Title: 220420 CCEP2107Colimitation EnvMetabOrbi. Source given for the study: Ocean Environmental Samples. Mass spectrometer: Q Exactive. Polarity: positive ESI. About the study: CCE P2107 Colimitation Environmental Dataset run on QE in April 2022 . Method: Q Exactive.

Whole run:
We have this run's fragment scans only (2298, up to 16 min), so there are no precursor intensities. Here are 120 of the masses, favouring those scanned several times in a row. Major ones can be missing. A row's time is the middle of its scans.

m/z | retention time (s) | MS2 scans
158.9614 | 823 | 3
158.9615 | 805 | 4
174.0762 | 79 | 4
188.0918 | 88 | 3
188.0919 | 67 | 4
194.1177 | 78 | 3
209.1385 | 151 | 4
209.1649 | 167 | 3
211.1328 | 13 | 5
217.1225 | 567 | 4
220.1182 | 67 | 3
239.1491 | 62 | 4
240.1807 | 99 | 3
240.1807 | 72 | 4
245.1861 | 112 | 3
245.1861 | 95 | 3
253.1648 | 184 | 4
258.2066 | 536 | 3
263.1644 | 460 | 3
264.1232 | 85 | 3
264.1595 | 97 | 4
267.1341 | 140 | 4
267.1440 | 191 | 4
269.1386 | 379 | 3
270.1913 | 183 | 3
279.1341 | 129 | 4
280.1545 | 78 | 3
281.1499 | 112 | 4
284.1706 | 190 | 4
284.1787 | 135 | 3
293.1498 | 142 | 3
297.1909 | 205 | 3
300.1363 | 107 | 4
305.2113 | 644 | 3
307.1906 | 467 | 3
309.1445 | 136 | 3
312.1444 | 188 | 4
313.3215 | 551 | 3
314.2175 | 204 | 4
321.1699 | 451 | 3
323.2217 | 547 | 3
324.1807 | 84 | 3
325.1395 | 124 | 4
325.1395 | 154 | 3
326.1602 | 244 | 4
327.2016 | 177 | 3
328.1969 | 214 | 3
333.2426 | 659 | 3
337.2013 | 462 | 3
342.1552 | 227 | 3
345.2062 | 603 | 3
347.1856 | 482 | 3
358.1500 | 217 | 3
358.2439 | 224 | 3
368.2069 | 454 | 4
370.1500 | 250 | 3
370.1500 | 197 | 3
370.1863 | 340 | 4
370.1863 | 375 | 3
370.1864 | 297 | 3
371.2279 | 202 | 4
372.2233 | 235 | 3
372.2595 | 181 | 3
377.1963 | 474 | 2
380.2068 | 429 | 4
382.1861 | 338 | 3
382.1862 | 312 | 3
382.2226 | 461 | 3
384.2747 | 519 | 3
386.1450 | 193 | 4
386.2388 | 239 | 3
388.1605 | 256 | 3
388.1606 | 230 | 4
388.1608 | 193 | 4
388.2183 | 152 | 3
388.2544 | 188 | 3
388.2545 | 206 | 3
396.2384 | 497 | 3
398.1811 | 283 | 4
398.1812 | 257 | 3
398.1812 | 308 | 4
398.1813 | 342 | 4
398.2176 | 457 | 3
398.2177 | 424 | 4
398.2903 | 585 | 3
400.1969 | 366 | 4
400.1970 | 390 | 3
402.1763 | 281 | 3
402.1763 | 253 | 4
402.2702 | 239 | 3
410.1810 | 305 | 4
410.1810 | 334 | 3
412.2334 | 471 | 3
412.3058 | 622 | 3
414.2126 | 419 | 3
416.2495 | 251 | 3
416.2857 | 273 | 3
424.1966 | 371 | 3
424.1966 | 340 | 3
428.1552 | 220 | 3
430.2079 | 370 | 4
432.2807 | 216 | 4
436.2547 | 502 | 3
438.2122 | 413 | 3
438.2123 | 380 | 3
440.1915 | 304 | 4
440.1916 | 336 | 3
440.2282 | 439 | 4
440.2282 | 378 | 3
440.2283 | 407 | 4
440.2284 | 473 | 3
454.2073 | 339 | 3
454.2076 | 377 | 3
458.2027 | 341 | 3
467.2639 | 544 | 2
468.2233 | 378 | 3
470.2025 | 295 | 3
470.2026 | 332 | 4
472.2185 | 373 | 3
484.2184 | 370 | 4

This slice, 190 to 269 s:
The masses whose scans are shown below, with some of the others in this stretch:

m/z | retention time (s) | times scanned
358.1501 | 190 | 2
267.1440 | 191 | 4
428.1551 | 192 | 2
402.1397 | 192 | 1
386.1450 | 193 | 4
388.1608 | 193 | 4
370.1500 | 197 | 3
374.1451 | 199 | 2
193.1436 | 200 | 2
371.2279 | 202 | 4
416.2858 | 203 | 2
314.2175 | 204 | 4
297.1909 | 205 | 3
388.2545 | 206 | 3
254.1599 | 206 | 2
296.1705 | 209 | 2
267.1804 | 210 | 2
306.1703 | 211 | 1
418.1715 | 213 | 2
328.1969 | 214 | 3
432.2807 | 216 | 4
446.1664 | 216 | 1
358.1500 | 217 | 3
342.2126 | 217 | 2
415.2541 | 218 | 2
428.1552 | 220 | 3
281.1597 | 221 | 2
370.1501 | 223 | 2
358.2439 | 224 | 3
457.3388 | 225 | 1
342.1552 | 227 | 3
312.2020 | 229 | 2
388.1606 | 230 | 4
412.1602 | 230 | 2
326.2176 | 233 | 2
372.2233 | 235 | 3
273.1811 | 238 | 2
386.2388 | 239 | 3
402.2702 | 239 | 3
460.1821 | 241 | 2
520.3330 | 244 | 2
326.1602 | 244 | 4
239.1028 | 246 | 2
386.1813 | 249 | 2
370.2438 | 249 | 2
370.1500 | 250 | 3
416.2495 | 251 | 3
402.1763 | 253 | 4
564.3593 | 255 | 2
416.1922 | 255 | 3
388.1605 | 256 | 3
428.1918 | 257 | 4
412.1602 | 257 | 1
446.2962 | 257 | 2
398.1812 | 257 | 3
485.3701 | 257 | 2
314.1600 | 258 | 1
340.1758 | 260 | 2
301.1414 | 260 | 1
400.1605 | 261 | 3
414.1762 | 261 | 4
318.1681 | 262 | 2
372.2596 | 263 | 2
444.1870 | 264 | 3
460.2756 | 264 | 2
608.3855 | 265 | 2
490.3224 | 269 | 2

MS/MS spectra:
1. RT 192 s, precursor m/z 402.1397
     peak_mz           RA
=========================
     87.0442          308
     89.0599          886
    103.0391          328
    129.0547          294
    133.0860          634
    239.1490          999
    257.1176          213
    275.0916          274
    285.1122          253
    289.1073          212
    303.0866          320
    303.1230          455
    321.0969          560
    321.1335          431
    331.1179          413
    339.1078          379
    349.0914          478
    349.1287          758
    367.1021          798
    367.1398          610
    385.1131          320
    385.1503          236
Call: Likely formula C17H20O10 ([M+NH4]+, ion C17H24NO10+).
Fragment ions:
  87.0442 C4H7O2+
  89.0599 C4H9O2+
  103.0391 C4H7O3+
  129.0547 C6H9O3+
  133.0860 C6H13O3+
  257.1176 C16H17O3+
  275.0916 C15H15O5+
  289.1073 C16H17O5+
  303.0866 C16H15O6+
  321.0969 C16H17O7+
  339.1078 C16H19O8+ loss of CH5NO2
  349.0914 C17H17O8+ loss of 2 H2O + NH3
  367.1021 C17H19O9+ loss of H2O + NH3
  385.1131 C17H21O10+ loss of NH3

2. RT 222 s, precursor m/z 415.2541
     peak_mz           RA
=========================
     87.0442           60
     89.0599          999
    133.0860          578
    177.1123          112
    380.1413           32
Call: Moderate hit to Nonaethylene glycol, OCCOCCOCCOCCOCCOCCOCCOCCOCCO; C18H38O10 as [M+H]+. The formula is firmer than the structure.
Fragment ions:
  87.0442 C4H7O2+
  89.0599 C4H9O2+
  133.0860 C6H13O3+
  177.1123 C8H17O4+

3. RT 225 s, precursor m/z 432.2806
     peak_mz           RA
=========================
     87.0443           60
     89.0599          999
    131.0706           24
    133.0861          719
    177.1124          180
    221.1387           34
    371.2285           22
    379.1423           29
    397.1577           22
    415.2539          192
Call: Appears at about the same time as scan 2, and together they fit one molecule, C18H38O10, as [M+H]+ there and [M+NH4]+ here. Likely Nonaethylene glycol, OCCOCCOCCOCCOCCOCCOCCOCCOCCO (C18H38O10, [M+NH4]+). Class: Organooxygen compounds.
Fragment ions:
  87.0443 C4H7O2+
  89.0599 C4H9O2+ (piece *CCOCCO)
  133.0861 C6H13O3+ (piece *CCOCCOCCO)
  177.1124 C8H17O4+ (piece *CCOCCOCCOCCO)
  415.2539 C18H39O10+ loss of NH3
Ranked candidates for C18H38O10 [M+NH4]+:
  0.88 Nonaethylene glycol, OCCOCCOCCOCCOCCOCCOCCOCCOCCO
  0.12 none of these

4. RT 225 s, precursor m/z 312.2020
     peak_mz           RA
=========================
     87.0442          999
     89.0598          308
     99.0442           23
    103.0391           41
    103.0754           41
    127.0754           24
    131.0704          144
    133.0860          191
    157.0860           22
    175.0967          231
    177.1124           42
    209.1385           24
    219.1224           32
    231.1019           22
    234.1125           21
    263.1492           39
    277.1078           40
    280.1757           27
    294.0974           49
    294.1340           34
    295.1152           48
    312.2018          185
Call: Likely formula C13H26O7 ([M+NH4]+, ion C13H30NO7+).
Fragment ions:
  87.0442 C4H7O2+
  89.0598 C4H9O2+
  103.0391 C4H7O3+
  103.0754 C5H11O2+
  131.0704 C6H11O3+
  133.0860 C6H13O3+
  177.1124 C8H17O4+
  312.2018 precursor
Ranked candidates for C13H26O7 [M+NH4]+:
  0.29 COCCOCCOCCOCCOCCC(=O)OC
  0.04 OCCOCCOCCOCCOCCOCC1CO1
  0.04 COCCOCCOCCOCCOCCOCC=O
  0.63 none of these

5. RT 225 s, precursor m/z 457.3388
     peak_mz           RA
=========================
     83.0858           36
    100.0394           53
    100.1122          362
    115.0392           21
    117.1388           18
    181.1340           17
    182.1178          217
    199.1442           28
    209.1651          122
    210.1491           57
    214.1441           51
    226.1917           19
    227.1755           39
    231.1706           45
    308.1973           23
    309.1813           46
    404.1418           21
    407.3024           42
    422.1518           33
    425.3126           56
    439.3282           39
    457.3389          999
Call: Likely formula C23H44N4O5 ([M+H]+, ion C23H45N4O5+). Class: Carboxylic acids and derivatives.
Fragment ions:
  83.0858 C6H11+
  100.0394 C4H6NO2+
  100.1122 C6H14N+
  115.0392 C5H7O3+
  117.1388 C6H17N2+
  181.1340 C10H17N2O+
  182.1178 C10H16NO2+
  199.1442 C10H19N2O2+
  209.1651 C12H21N2O+
  210.1491 C12H20NO2+
  214.1441 C11H20NO3+
  226.1917 C12H24N3O+
  227.1755 C12H23N2O2+
  231.1706 C11H23N2O3+
  407.3024 C22H39N4O3+
  425.3126 C22H41N4O4+ loss of CH4O
  439.3282 C23H43N4O4+ loss of H2O
  457.3389 precursor
Ranked candidates for C23H44N4O5 [M+H]+:
  0.16 COC(=O)CCC(=O)NCCCCCCNC(=O)CCCCC(=O)NCCCCCCN (in silico)
  0.84 none of these

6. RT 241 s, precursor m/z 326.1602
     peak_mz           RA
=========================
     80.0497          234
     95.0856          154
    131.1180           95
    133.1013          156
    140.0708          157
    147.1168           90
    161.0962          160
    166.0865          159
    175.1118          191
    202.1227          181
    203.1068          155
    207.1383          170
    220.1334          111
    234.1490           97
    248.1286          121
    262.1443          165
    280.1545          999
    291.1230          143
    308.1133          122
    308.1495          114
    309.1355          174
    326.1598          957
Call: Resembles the [M+H]+ spectrum of 3-Pyrrolidineacetic acid, 2-carboxy-4-[(1Z,3E,5R)-5-carboxy-1-methyl-1,3-hexadien-1-yl]-, (2S,3S,4S)- (CC(=CC=CC(C)C(=O)O)C1CNC(C(=O)O)C1CC(=O)O, m/z 312.1442); the precursor differs by +CH2. (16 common, 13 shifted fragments) Formula C16H23NO6, [M+H]+. The formula is firmer than the structure.
Fragment ions:
  80.0497 C5H6N+
  95.0856 C7H11+
  133.1013 C10H13+
  140.0708 C7H10NO2+
  147.1168 C11H15+
  161.0962 C11H13O+
  166.0865 C9H12NO2+
  175.1118 C12H15O+
  202.1227 C13H16NO+
  203.1068 C13H15O2+
  207.1383 C13H19O2+
  220.1334 C13H18NO2+
  234.1490 C14H20NO2+ loss of C2H4O4
  248.1286 C14H18NO3+ loss of C2H6O3
  262.1443 C15H20NO3+ loss of CH2O2 + H2O
  280.1545 C15H22NO4+ loss of CH2O2
  308.1495 C16H22NO5+ loss of H2O
  326.1598 precursor

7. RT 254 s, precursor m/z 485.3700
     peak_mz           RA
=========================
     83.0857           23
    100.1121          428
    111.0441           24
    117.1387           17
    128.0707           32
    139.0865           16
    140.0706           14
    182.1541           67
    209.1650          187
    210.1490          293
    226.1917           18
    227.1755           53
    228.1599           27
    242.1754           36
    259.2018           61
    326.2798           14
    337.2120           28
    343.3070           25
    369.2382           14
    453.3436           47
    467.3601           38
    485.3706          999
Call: Likely formula C25H48N4O5 ([M+H]+, ion C25H49N4O5+). Class: Carboxylic acids and derivatives.
Fragment ions:
  83.0857 C6H11+
  100.1121 C6H14N+
  111.0441 C6H7O2+
  128.0707 C6H10NO2+
  182.1541 C11H20NO+
  209.1650 C12H21N2O+
  210.1490 C12H20NO2+
  226.1917 C12H24N3O+
  227.1755 C12H23N2O2+
  228.1599 C12H22NO3+
  242.1754 C13H24NO3+
  259.2018 C13H27N2O3+
  343.3070 C18H39N4O2+
  453.3436 C24H45N4O4+ loss of CH4O
  467.3601 C25H47N4O4+ loss of H2O
  485.3706 precursor

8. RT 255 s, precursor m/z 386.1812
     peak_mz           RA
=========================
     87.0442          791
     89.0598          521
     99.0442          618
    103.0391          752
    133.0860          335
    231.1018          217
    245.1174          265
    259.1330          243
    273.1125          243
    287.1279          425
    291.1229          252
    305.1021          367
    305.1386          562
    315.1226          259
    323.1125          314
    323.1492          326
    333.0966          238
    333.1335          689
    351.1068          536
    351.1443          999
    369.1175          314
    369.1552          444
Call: Likely formula C18H24O8 ([M+NH4]+, ion C18H28NO8+).
Fragment ions:
  87.0442 C4H7O2+
  89.0598 C4H9O2+
  99.0442 C5H7O2+
  103.0391 C4H7O3+
  133.0860 C6H13O3+
  245.1174 C15H17O3+
  259.1330 C16H19O3+
  273.1125 C16H17O4+
  287.1279 C17H19O4+
  291.1229 C16H19O5+
  305.1021 C16H17O6+
  305.1386 C17H21O5+
  315.1226 C18H19O5+
  323.1125 C16H19O7+
  323.1492 C17H23O6+ loss of CH5NO2
  333.1335 C18H21O6+ loss of 2 H2O + NH3
  351.1443 C18H23O7+ loss of H2O + NH3
  369.1552 C18H25O8+ loss of NH3

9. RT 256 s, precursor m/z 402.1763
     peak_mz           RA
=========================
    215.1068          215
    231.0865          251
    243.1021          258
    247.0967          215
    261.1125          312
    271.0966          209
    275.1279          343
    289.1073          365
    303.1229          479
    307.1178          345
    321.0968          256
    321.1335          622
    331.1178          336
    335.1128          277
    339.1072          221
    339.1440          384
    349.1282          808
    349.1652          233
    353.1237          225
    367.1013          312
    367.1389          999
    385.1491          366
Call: Likely formula C18H24O9 ([M+NH4]+, ion C18H28NO9+).
Fragment ions:
  215.1068 C14H15O2+
  231.0865 C10H15O6+
  243.1021 C15H15O3+
  261.1125 C15H17O4+
  271.0966 C16H15O4+
  275.1279 C16H19O4+
  289.1073 C16H17O5+
  303.1229 C17H19O5+
  307.1178 C16H19O6+
  321.0968 C16H17O7+
  321.1335 C17H21O6+
  331.1178 C18H19O6+
  335.1128 C17H19O7+
  339.1072 C16H19O8+
  339.1440 C17H23O7+ loss of CH5NO2
  349.1282 C18H21O7+ loss of 2 H2O + NH3
  353.1237 C17H21O8+
  367.1389 C18H23O8+ loss of H2O + NH3
  385.1491 C18H25O9+ loss of NH3

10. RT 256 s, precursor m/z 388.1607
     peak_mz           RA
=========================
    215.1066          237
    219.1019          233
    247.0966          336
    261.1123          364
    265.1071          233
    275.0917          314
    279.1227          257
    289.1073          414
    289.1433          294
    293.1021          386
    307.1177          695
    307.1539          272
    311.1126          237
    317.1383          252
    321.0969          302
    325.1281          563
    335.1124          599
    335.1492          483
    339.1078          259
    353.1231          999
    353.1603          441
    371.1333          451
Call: Likely formula C17H22O9 ([M+NH4]+, ion C17H26NO9+). Class: Prenol lipids.
Fragment ions:
  215.1066 C14H15O2+
  219.1019 C13H15O3+
  247.0966 C14H15O4+
  261.1123 C15H17O4+
  265.1071 C14H17O5+
  275.0917 C15H15O5+
  279.1227 C15H19O5+
  289.1073 C16H17O5+
  293.1021 C15H17O6+
  307.1177 C16H19O6+
  311.1126 C15H19O7+ loss of C2H7NO2
  321.0969 C16H17O7+
  325.1281 C16H21O7+ loss of CH5NO2
  335.1124 C17H19O7+ loss of 2 H2O + NH3
  339.1078 C16H19O8+
  353.1231 C17H21O8+ loss of H2O + NH3
  371.1333 C17H23O9+ loss of NH3

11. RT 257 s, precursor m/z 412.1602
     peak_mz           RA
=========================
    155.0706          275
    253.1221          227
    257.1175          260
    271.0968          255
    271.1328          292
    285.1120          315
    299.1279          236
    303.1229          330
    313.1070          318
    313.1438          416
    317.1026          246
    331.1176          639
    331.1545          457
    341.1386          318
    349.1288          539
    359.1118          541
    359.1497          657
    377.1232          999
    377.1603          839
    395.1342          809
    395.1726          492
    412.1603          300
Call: Likely formula C19H22O9 ([M+NH4]+, ion C19H26NO9+).
Fragment ions:
  155.0706 C8H11O3+
  253.1221 C17H17O2+
  257.1175 C16H17O3+
  271.0968 C16H15O4+
  271.1328 C17H19O3+
  285.1120 C17H17O4+
  299.1279 C18H19O4+
  303.1229 C17H19O5+
  313.1070 C18H17O5+
  317.1026 C17H17O6+
  331.1176 C18H19O6+
  349.1288 C18H21O7+ loss of CH5NO2
  377.1232 C19H21O8+ loss of H2O + NH3
  395.1342 C19H23O9+ loss of NH3
  412.1603 precursor

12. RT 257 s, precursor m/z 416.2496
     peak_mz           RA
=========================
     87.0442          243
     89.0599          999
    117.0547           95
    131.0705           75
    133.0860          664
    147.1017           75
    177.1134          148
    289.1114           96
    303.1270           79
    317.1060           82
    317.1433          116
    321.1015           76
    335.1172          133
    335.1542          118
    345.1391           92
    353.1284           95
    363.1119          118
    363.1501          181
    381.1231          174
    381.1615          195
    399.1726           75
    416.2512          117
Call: Likely formula C17H34O10 ([M+NH4]+, ion C17H38NO10+).
Fragment ions:
  87.0442 C4H7O2+
  89.0599 C4H9O2+
  117.0547 C5H9O3+
  131.0705 C6H11O3+
  133.0860 C6H13O3+
  147.1017 C7H15O3+
  416.2512 precursor
Ranked candidates for C17H34O10 [M+NH4]+:
  0.14 COC(=O)COCCOCCOCCOCCOCCOCCOCCO
  0.08 O=C(O)CCOCCOCCOCCOCCOCCOCCOCCO
  0.78 none of these

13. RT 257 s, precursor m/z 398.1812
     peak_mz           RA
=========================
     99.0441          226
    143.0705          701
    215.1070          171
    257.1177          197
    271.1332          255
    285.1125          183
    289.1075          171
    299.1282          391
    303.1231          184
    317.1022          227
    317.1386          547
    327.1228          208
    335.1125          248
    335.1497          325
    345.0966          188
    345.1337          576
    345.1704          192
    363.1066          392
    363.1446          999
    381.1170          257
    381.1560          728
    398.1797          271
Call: Likely formula C19H24O8 ([M+NH4]+, ion C19H28NO8+).
Fragment ions:
  99.0441 C5H7O2+
  143.0705 C7H11O3+
  215.1070 C14H15O2+
  257.1177 C16H17O3+
  271.1332 C17H19O3+
  285.1125 C17H17O4+
  289.1075 C16H17O5+
  299.1282 C18H19O4+
  303.1231 C17H19O5+
  317.1022 C17H17O6+
  317.1386 C18H21O5+
  327.1228 C19H19O5+
  335.1125 C17H19O7+
  335.1497 C18H23O6+ loss of CH5NO2
  345.1337 C19H21O6+ loss of 2 H2O + NH3
  363.1446 C19H23O7+ loss of H2O + NH3
  398.1797 precursor

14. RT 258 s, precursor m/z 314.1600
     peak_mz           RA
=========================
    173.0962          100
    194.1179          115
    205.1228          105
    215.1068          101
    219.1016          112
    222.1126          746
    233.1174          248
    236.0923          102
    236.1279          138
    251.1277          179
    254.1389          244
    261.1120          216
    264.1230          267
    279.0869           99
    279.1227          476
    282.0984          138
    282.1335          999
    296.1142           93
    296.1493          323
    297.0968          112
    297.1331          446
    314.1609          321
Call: The ion is C15H24NO6+.
Fragment ions:
  173.0962 C12H13O+
  194.1179 C11H16NO2+
  205.1228 C13H17O2+
  215.1068 C14H15O2+
  219.1016 C13H15O3+
  222.1126 C12H16NO3+ loss of C3H8O3
  233.1174 C14H17O3+
  236.0923 C12H14NO4+
  236.1279 C13H18NO3+ loss of C2H6O3
  251.1277 C14H19O4+ loss of CH5NO2
  254.1389 C13H20NO4+ loss of C2H4O2
  261.1120 C15H17O4+ loss of 2 H2O + NH3
  264.1230 C14H18NO4+
  279.1227 C15H19O5+ loss of H2O + NH3
  282.1335 C14H20NO5+ loss of CH4O
  296.1493 C15H22NO5+ loss of H2O
  297.1331 C15H21O6+ loss of NH3
  314.1609 precursor

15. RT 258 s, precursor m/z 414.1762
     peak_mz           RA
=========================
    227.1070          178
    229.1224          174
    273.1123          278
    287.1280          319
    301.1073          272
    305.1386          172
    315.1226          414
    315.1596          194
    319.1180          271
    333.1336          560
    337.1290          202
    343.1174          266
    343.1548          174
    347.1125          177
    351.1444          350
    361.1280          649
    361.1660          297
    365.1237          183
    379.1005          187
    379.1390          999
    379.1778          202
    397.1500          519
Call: Likely formula C19H24O9 ([M+NH4]+, ion C19H28NO9+).
Fragment ions:
  227.1070 C15H15O2+
  229.1224 C15H17O2+
  273.1123 C16H17O4+
  287.1280 C17H19O4+
  301.1073 C17H17O5+
  305.1386 C17H21O5+
  315.1226 C18H19O5+
  319.1180 C17H19O6+
  333.1336 C18H21O6+
  337.1290 C17H21O7+ loss of C2H7NO2
  343.1174 C19H19O6+
  347.1125 C18H19O7+
  351.1444 C18H23O7+ loss of CH5NO2
  361.1280 C19H21O7+ loss of 2 H2O + NH3
  365.1237 C18H21O8+
  379.1390 C19H23O8+ loss of H2O + NH3
  397.1500 C19H25O9+ loss of NH3

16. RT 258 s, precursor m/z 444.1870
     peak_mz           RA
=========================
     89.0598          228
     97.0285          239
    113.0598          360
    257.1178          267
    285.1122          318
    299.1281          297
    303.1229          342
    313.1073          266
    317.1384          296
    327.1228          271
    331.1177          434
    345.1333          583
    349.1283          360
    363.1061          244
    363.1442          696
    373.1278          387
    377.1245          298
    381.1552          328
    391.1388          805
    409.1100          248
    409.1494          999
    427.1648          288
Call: Likely formula C20H26O10 ([M+NH4]+, ion C20H30NO10+).
Fragment ions:
  89.0598 C4H9O2+
  97.0285 C5H5O2+
  113.0598 C6H9O2+
  285.1122 C17H17O4+
  299.1281 C18H19O4+
  303.1229 C17H19O5+
  313.1073 C18H17O5+
  317.1384 C18H21O5+
  327.1228 C19H19O5+
  331.1177 C18H19O6+
  345.1333 C19H21O6+
  349.1283 C18H21O7+
  363.1442 C19H23O7+
  373.1278 C20H21O7+
  377.1245 C19H21O8+
  381.1552 C19H25O8+ loss of CH5NO2
  391.1388 C20H23O8+ loss of 2 H2O + NH3
  409.1494 C20H25O9+ loss of H2O + NH3

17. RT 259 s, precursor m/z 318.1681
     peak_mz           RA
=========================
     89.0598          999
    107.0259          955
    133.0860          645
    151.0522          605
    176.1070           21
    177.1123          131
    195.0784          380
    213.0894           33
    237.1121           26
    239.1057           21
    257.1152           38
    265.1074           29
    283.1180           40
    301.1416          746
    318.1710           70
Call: Tentatively OCCOCCOCCOCCOCCOCCCl (C12H25ClO6, [M+NH4]+).
Fragment ions:
  89.0598 C4H9O2+
  107.0259 C4H8ClO+
  133.0860 C6H13O3+
  151.0522 C6H12ClO2+
  301.1416 C12H26ClO6+ loss of NH3
  318.1710 precursor
Ranked candidates for C12H25ClO6 [M+NH4]+:
  0.56 OCCOCCOCCOCCOCCOCCCl
  0.44 none of these

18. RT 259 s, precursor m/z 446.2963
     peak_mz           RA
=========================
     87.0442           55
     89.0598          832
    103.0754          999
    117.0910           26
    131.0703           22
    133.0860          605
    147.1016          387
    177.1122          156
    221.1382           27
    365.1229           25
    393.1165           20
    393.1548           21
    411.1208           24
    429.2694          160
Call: Likely formula C19H40O10 ([M+NH4]+, ion C19H44NO10+).
Fragment ions:
  87.0442 C4H7O2+
  89.0598 C4H9O2+
  103.0754 C5H11O2+
  133.0860 C6H13O3+
  147.1016 C7H15O3+
  177.1122 C8H17O4+
  429.2694 C19H41O10+ loss of NH3
Ranked candidates for C19H40O10 [M+NH4]+:
  0.50 nonaethylene glycol monomethyl ether, COCCOCCOCCOCCOCCOCCOCCOCCOCCO
  0.50 none of these

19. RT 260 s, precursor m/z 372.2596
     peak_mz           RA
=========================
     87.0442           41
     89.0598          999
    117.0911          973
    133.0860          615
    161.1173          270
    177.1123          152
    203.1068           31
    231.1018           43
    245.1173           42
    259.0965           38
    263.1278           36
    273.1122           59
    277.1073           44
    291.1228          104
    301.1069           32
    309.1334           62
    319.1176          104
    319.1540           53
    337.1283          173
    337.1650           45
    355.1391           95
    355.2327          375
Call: Likely formula C16H34O8 ([M+NH4]+, ion C16H38NO8+).
Fragment ions:
  87.0442 C4H7O2+
  89.0598 C4H9O2+
  117.0911 C6H13O2+
  133.0860 C6H13O3+
  161.1173 C8H17O3+
  177.1123 C8H17O4+
  355.2327 C16H35O8+ loss of NH3
Ranked candidates for C16H34O8 [M+NH4]+:
  0.44 CCOCCOCCOCCOCCOCCOCCOCCO
  0.56 none of these

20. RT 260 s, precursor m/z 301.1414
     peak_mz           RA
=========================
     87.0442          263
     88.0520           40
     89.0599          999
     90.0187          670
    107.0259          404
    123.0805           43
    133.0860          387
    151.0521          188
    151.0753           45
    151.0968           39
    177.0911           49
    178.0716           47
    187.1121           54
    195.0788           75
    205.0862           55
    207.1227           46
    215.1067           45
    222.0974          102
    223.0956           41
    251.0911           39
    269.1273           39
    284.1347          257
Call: Appears at about the same time as scan 17, and together they fit one molecule, C12H25ClO6, as [M+NH4]+ there and [M+H]+ here. That would make the ion C12H26ClO6+.
Fragment ions:
  87.0442 C4H7O2+
  89.0599 C4H9O2+
  107.0259 C4H8ClO+
  123.0805 C8H11O+
  133.0860 C6H13O3+
  151.0521 C6H12ClO2+
  151.0753 C9H11O2+
  195.0788 C8H16ClO3+
  207.1227 C9H19O5+ loss of C3H7ClO
Ranked candidates for C12H25ClO6 [M+H]+:
  0.48 OCCOCCOCCOCCOCCOCCCl
  0.52 none of these

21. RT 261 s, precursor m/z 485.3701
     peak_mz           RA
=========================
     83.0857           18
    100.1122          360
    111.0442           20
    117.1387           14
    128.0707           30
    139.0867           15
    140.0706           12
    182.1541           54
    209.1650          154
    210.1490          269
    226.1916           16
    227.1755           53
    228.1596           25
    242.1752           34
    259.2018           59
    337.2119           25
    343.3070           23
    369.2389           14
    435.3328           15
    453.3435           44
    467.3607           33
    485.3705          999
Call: Likely formula C25H48N4O5 ([M+H]+, ion C25H49N4O5+). Class: Carboxylic acids and derivatives.
Fragment ions:
  83.0857 C6H11+
  100.1122 C6H14N+
  111.0442 C6H7O2+
  128.0707 C6H10NO2+
  139.0867 C7H11N2O+
  182.1541 C11H20NO+
  209.1650 C12H21N2O+
  210.1490 C12H20NO2+
  226.1916 C12H24N3O+
  227.1755 C12H23N2O2+
  228.1596 C12H22NO3+
  242.1752 C13H24NO3+
  259.2018 C13H27N2O3+
  343.3070 C18H39N4O2+
  435.3328 C24H43N4O3+
  453.3435 C24H45N4O4+ loss of CH4O
  467.3607 C25H47N4O4+ loss of H2O
  485.3705 precursor

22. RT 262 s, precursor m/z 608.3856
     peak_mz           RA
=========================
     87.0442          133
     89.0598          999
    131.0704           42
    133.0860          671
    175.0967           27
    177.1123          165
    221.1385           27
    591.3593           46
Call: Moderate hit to HO-PEG13-OH, C(COCCOCCOCCOCCOCCOCCOCCOCCOCCOCCOCCO)OCCO; C26H54O14 as [M+NH4]+. The formula is firmer than the structure.
Fragment ions:
  87.0442 C4H7O2+
  89.0598 C4H9O2+
  133.0860 C6H13O3+
  177.1123 C8H17O4+
  221.1385 C10H21O5+

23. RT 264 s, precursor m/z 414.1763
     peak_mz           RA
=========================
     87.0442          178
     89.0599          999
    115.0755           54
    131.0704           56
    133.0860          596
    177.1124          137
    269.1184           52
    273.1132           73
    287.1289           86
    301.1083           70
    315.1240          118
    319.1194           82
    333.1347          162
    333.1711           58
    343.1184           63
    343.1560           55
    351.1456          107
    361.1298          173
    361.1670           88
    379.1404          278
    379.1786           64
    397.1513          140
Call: Likely formula C19H24O9 ([M+NH4]+, ion C19H28NO9+).
Fragment ions:
  87.0442 C4H7O2+
  89.0599 C4H9O2+
  115.0755 C6H11O2+
  131.0704 C6H11O3+
  133.0860 C6H13O3+
  177.1124 C8H17O4+
  269.1184 C17H17O3+
  273.1132 C16H17O4+
  287.1289 C17H19O4+
  301.1083 C17H17O5+
  315.1240 C18H19O5+
  343.1184 C19H19O6+

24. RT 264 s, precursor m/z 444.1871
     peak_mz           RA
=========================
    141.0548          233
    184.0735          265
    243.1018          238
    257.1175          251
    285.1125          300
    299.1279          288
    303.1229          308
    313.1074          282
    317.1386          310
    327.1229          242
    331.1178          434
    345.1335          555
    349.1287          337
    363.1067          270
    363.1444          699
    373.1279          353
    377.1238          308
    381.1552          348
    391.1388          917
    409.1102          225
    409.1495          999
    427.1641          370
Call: The ion is C20H30NO10+.
Fragment ions:
  141.0548 C7H9O3+
  243.1018 C15H15O3+
  285.1125 C17H17O4+
  299.1279 C18H19O4+
  303.1229 C17H19O5+
  313.1074 C18H17O5+
  317.1386 C18H21O5+
  327.1229 C19H19O5+
  331.1178 C18H19O6+
  345.1335 C19H21O6+
  349.1287 C18H21O7+
  363.1444 C19H23O7+
  373.1279 C20H21O7+
  377.1238 C19H21O8+
  381.1552 C19H25O8+ loss of CH5NO2
  391.1388 C20H23O8+ loss of 2 H2O + NH3
  409.1495 C20H25O9+ loss of H2O + NH3

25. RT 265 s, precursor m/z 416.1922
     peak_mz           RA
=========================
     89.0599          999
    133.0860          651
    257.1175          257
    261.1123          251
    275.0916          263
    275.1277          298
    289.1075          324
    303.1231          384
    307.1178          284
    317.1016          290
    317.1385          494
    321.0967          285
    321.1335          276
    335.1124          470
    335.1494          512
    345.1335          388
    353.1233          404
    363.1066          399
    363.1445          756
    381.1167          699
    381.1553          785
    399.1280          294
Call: Likely formula C19H26O9 ([M+NH4]+, ion C19H30NO9+).
Fragment ions:
  89.0599 C4H9O2+
  133.0860 C6H13O3+
  257.1175 C16H17O3+
  275.1277 C16H19O4+
  289.1075 C16H17O5+
  303.1231 C17H19O5+
  307.1178 C16H19O6+
  317.1016 C17H17O6+
  317.1385 C18H21O5+
  321.0967 C16H17O7+
  321.1335 C17H21O6+
  335.1124 C17H19O7+
  335.1494 C18H23O6+
  345.1335 C19H21O6+
  353.1233 C17H21O8+
  363.1445 C19H23O7+ loss of 2 H2O + NH3
  381.1553 C19H25O8+ loss of H2O + NH3

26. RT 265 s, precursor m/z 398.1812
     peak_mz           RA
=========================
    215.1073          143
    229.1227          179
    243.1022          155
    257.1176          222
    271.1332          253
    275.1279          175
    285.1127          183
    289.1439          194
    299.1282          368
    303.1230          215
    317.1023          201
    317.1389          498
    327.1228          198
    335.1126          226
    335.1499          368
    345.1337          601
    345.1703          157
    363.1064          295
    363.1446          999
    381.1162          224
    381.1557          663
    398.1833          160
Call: Likely formula C19H24O8 ([M+NH4]+, ion C19H28NO8+).
Fragment ions:
  215.1073 C14H15O2+
  229.1227 C15H17O2+
  257.1176 C16H17O3+
  271.1332 C17H19O3+
  275.1279 C16H19O4+
  285.1127 C17H17O4+
  289.1439 C17H21O4+
  299.1282 C18H19O4+
  303.1230 C17H19O5+
  317.1023 C17H17O6+
  317.1389 C18H21O5+
  327.1228 C19H19O5+
  335.1126 C17H19O7+
  335.1499 C18H23O6+ loss of CH5NO2
  345.1337 C19H21O6+ loss of 2 H2O + NH3
  363.1446 C19H23O7+ loss of H2O + NH3
  381.1557 C19H25O8+ loss of NH3
  398.1833 precursor

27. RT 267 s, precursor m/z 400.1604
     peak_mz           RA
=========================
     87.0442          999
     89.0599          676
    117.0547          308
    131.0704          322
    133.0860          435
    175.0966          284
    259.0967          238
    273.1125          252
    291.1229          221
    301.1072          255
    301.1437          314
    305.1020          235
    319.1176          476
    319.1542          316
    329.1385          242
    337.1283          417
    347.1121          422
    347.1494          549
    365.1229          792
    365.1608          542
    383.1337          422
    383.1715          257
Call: Likely formula C18H22O9 ([M+NH4]+, ion C18H26NO9+).
Fragment ions:
  87.0442 C4H7O2+
  89.0599 C4H9O2+
  117.0547 C5H9O3+
  131.0704 C6H11O3+
  133.0860 C6H13O3+
  175.0966 C8H15O4+
  259.0967 C15H15O4+
  273.1125 C16H17O4+
  291.1229 C16H19O5+
  301.1072 C17H17O5+
  305.1020 C16H17O6+
  319.1176 C17H19O6+
  337.1283 C17H21O7+ loss of CH5NO2
  347.1121 C18H19O7+ loss of 2 H2O + NH3
  365.1229 C18H21O8+ loss of H2O + NH3
  383.1337 C18H23O9+ loss of NH3

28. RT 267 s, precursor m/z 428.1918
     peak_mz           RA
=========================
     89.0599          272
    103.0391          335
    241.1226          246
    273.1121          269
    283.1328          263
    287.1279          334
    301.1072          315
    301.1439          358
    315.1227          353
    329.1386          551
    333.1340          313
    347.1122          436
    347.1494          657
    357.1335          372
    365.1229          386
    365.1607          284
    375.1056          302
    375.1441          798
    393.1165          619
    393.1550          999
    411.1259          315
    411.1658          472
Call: Likely formula C20H26O9 ([M+NH4]+, ion C20H30NO9+).
Fragment ions:
  89.0599 C4H9O2+
  103.0391 C4H7O3+
  283.1328 C18H19O3+
  287.1279 C17H19O4+
  301.1072 C17H17O5+
  301.1439 C18H21O4+
  315.1227 C18H19O5+
  329.1386 C19H21O5+
  333.1340 C18H21O6+
  347.1122 C18H19O7+
  347.1494 C19H23O6+
  357.1335 C20H21O6+
  365.1229 C18H21O8+
  365.1607 C19H25O7+ loss of CH5NO2
  375.1441 C20H23O7+ loss of 2 H2O + NH3
  393.1550 C20H25O8+ loss of H2O + NH3
  411.1658 C20H27O9+ loss of NH3

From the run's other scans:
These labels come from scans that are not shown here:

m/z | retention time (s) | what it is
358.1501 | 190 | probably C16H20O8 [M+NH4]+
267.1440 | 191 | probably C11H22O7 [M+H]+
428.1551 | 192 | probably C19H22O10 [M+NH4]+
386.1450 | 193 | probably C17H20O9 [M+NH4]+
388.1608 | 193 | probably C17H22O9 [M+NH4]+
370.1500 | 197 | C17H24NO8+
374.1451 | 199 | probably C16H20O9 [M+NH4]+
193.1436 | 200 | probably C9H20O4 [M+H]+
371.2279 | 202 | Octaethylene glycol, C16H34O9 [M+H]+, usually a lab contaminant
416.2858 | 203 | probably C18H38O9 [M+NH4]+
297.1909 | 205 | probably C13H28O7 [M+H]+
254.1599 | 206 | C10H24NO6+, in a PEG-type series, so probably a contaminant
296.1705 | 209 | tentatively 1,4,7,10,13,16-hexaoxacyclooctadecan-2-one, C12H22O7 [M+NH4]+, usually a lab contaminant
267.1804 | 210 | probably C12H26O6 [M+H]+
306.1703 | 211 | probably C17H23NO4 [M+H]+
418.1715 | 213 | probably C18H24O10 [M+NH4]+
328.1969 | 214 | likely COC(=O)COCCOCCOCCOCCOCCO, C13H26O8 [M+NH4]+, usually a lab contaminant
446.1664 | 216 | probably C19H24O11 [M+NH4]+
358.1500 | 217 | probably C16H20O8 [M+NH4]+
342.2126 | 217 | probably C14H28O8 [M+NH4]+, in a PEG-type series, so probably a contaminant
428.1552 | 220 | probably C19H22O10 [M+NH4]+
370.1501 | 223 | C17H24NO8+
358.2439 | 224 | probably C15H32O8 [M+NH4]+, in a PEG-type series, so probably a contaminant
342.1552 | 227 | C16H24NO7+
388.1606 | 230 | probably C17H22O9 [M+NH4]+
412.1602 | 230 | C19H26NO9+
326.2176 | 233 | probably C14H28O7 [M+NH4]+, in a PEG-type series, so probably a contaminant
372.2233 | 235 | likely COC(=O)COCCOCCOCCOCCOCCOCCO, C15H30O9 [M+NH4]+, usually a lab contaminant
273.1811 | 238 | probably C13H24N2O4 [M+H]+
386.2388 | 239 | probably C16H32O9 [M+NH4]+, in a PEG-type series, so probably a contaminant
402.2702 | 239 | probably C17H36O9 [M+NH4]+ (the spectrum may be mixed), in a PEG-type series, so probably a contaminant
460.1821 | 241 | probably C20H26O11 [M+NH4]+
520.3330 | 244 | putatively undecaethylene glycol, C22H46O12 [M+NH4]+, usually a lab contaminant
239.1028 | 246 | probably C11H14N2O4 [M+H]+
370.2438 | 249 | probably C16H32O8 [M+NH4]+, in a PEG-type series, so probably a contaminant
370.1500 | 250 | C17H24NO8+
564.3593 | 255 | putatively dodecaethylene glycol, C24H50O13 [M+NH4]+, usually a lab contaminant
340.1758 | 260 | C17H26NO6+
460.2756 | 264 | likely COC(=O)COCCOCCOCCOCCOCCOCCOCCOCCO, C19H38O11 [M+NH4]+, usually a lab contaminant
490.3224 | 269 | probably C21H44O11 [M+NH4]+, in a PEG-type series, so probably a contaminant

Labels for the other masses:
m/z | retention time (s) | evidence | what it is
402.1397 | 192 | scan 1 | probably C17H20O10 [M+NH4]+
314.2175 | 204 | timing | probably [M+NH4]+ of the molecule that gives 297.1909 (C13H28O7)
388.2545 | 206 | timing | probably [M+NH4]+ of the molecule that gives 371.2279 (Octaethylene glycol), usually a lab contaminant
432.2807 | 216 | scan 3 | likely Nonaethylene glycol, C18H38O10 [M+NH4]+, usually a lab contaminant
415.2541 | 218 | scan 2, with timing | probably [M+H]+ of the molecule that gives 432.2807 (likely Nonaethylene glycol), usually a lab contaminant
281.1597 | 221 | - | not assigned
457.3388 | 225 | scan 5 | probably C23H44N4O5 [M+H]+
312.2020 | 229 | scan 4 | probably C13H26O7 [M+NH4]+
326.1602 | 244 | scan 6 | probably C16H23NO6 [M+H]+
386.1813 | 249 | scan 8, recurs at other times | probably C18H24O8 [M+NH4]+ (perhaps background, or a peak's tail)
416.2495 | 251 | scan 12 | probably C17H34O10 [M+NH4]+, in a PEG-type series, so probably a contaminant
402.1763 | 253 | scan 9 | probably C18H24O9 [M+NH4]+
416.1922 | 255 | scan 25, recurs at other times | probably C19H26O9 [M+NH4]+ (perhaps background, or a peak's tail)
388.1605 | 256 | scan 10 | probably C17H22O9 [M+NH4]+
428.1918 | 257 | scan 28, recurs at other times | probably C20H26O9 [M+NH4]+ (perhaps background, or a peak's tail)
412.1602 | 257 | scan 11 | probably C19H22O9 [M+NH4]+
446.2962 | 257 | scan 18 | probably C19H40O10 [M+NH4]+, in a PEG-type series, so probably a contaminant
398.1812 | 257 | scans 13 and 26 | probably C19H24O8 [M+NH4]+
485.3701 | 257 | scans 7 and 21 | probably C25H48N4O5 [M+H]+
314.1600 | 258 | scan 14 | C15H24NO6+
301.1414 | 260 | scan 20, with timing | probably [M+H]+ of the molecule that gives 318.1681 (tentatively OCCOCCOCCOCCOCCOCCCl), usually a lab contaminant
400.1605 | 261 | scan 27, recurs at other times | probably C18H22O9 [M+NH4]+ (perhaps background, or a peak's tail)
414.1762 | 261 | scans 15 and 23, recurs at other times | probably C19H24O9 [M+NH4]+ (perhaps background, or a peak's tail)
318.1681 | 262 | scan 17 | tentatively OCCOCCOCCOCCOCCOCCCl, C12H25ClO6 [M+NH4]+, usually a lab contaminant
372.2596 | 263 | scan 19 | probably C16H34O8 [M+NH4]+, in a PEG-type series, so probably a contaminant
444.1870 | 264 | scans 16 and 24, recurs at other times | probably C20H26O10 [M+NH4]+ (perhaps background, or a peak's tail)
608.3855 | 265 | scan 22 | tentatively HO-PEG13-OH or an isomer, C26H54O14 [M+NH4]+, usually a lab contaminant

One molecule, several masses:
- At 202 s, 2 masses probably come from one molecule, Octaethylene glycol (C16H34O9), usually a lab contaminant: 371.2279 [M+H]+ and 388.2545 [M+NH4]+.
- At 205 s, 2 masses probably come from one molecule, C13H28O7: 297.1909 [M+H]+ and 314.2175 [M+NH4]+.
- At 216 s, 2 masses probably come from one molecule, likely Nonaethylene glycol (C18H38O10), usually a lab contaminant: 432.2807 [M+NH4]+ and 415.2541 [M+H]+.
- At 262 s, 2 masses probably come from one molecule, tentatively OCCOCCOCCOCCOCCOCCCl (C12H25ClO6), usually a lab contaminant: 318.1681 [M+NH4]+ and 301.1414 [M+H]+.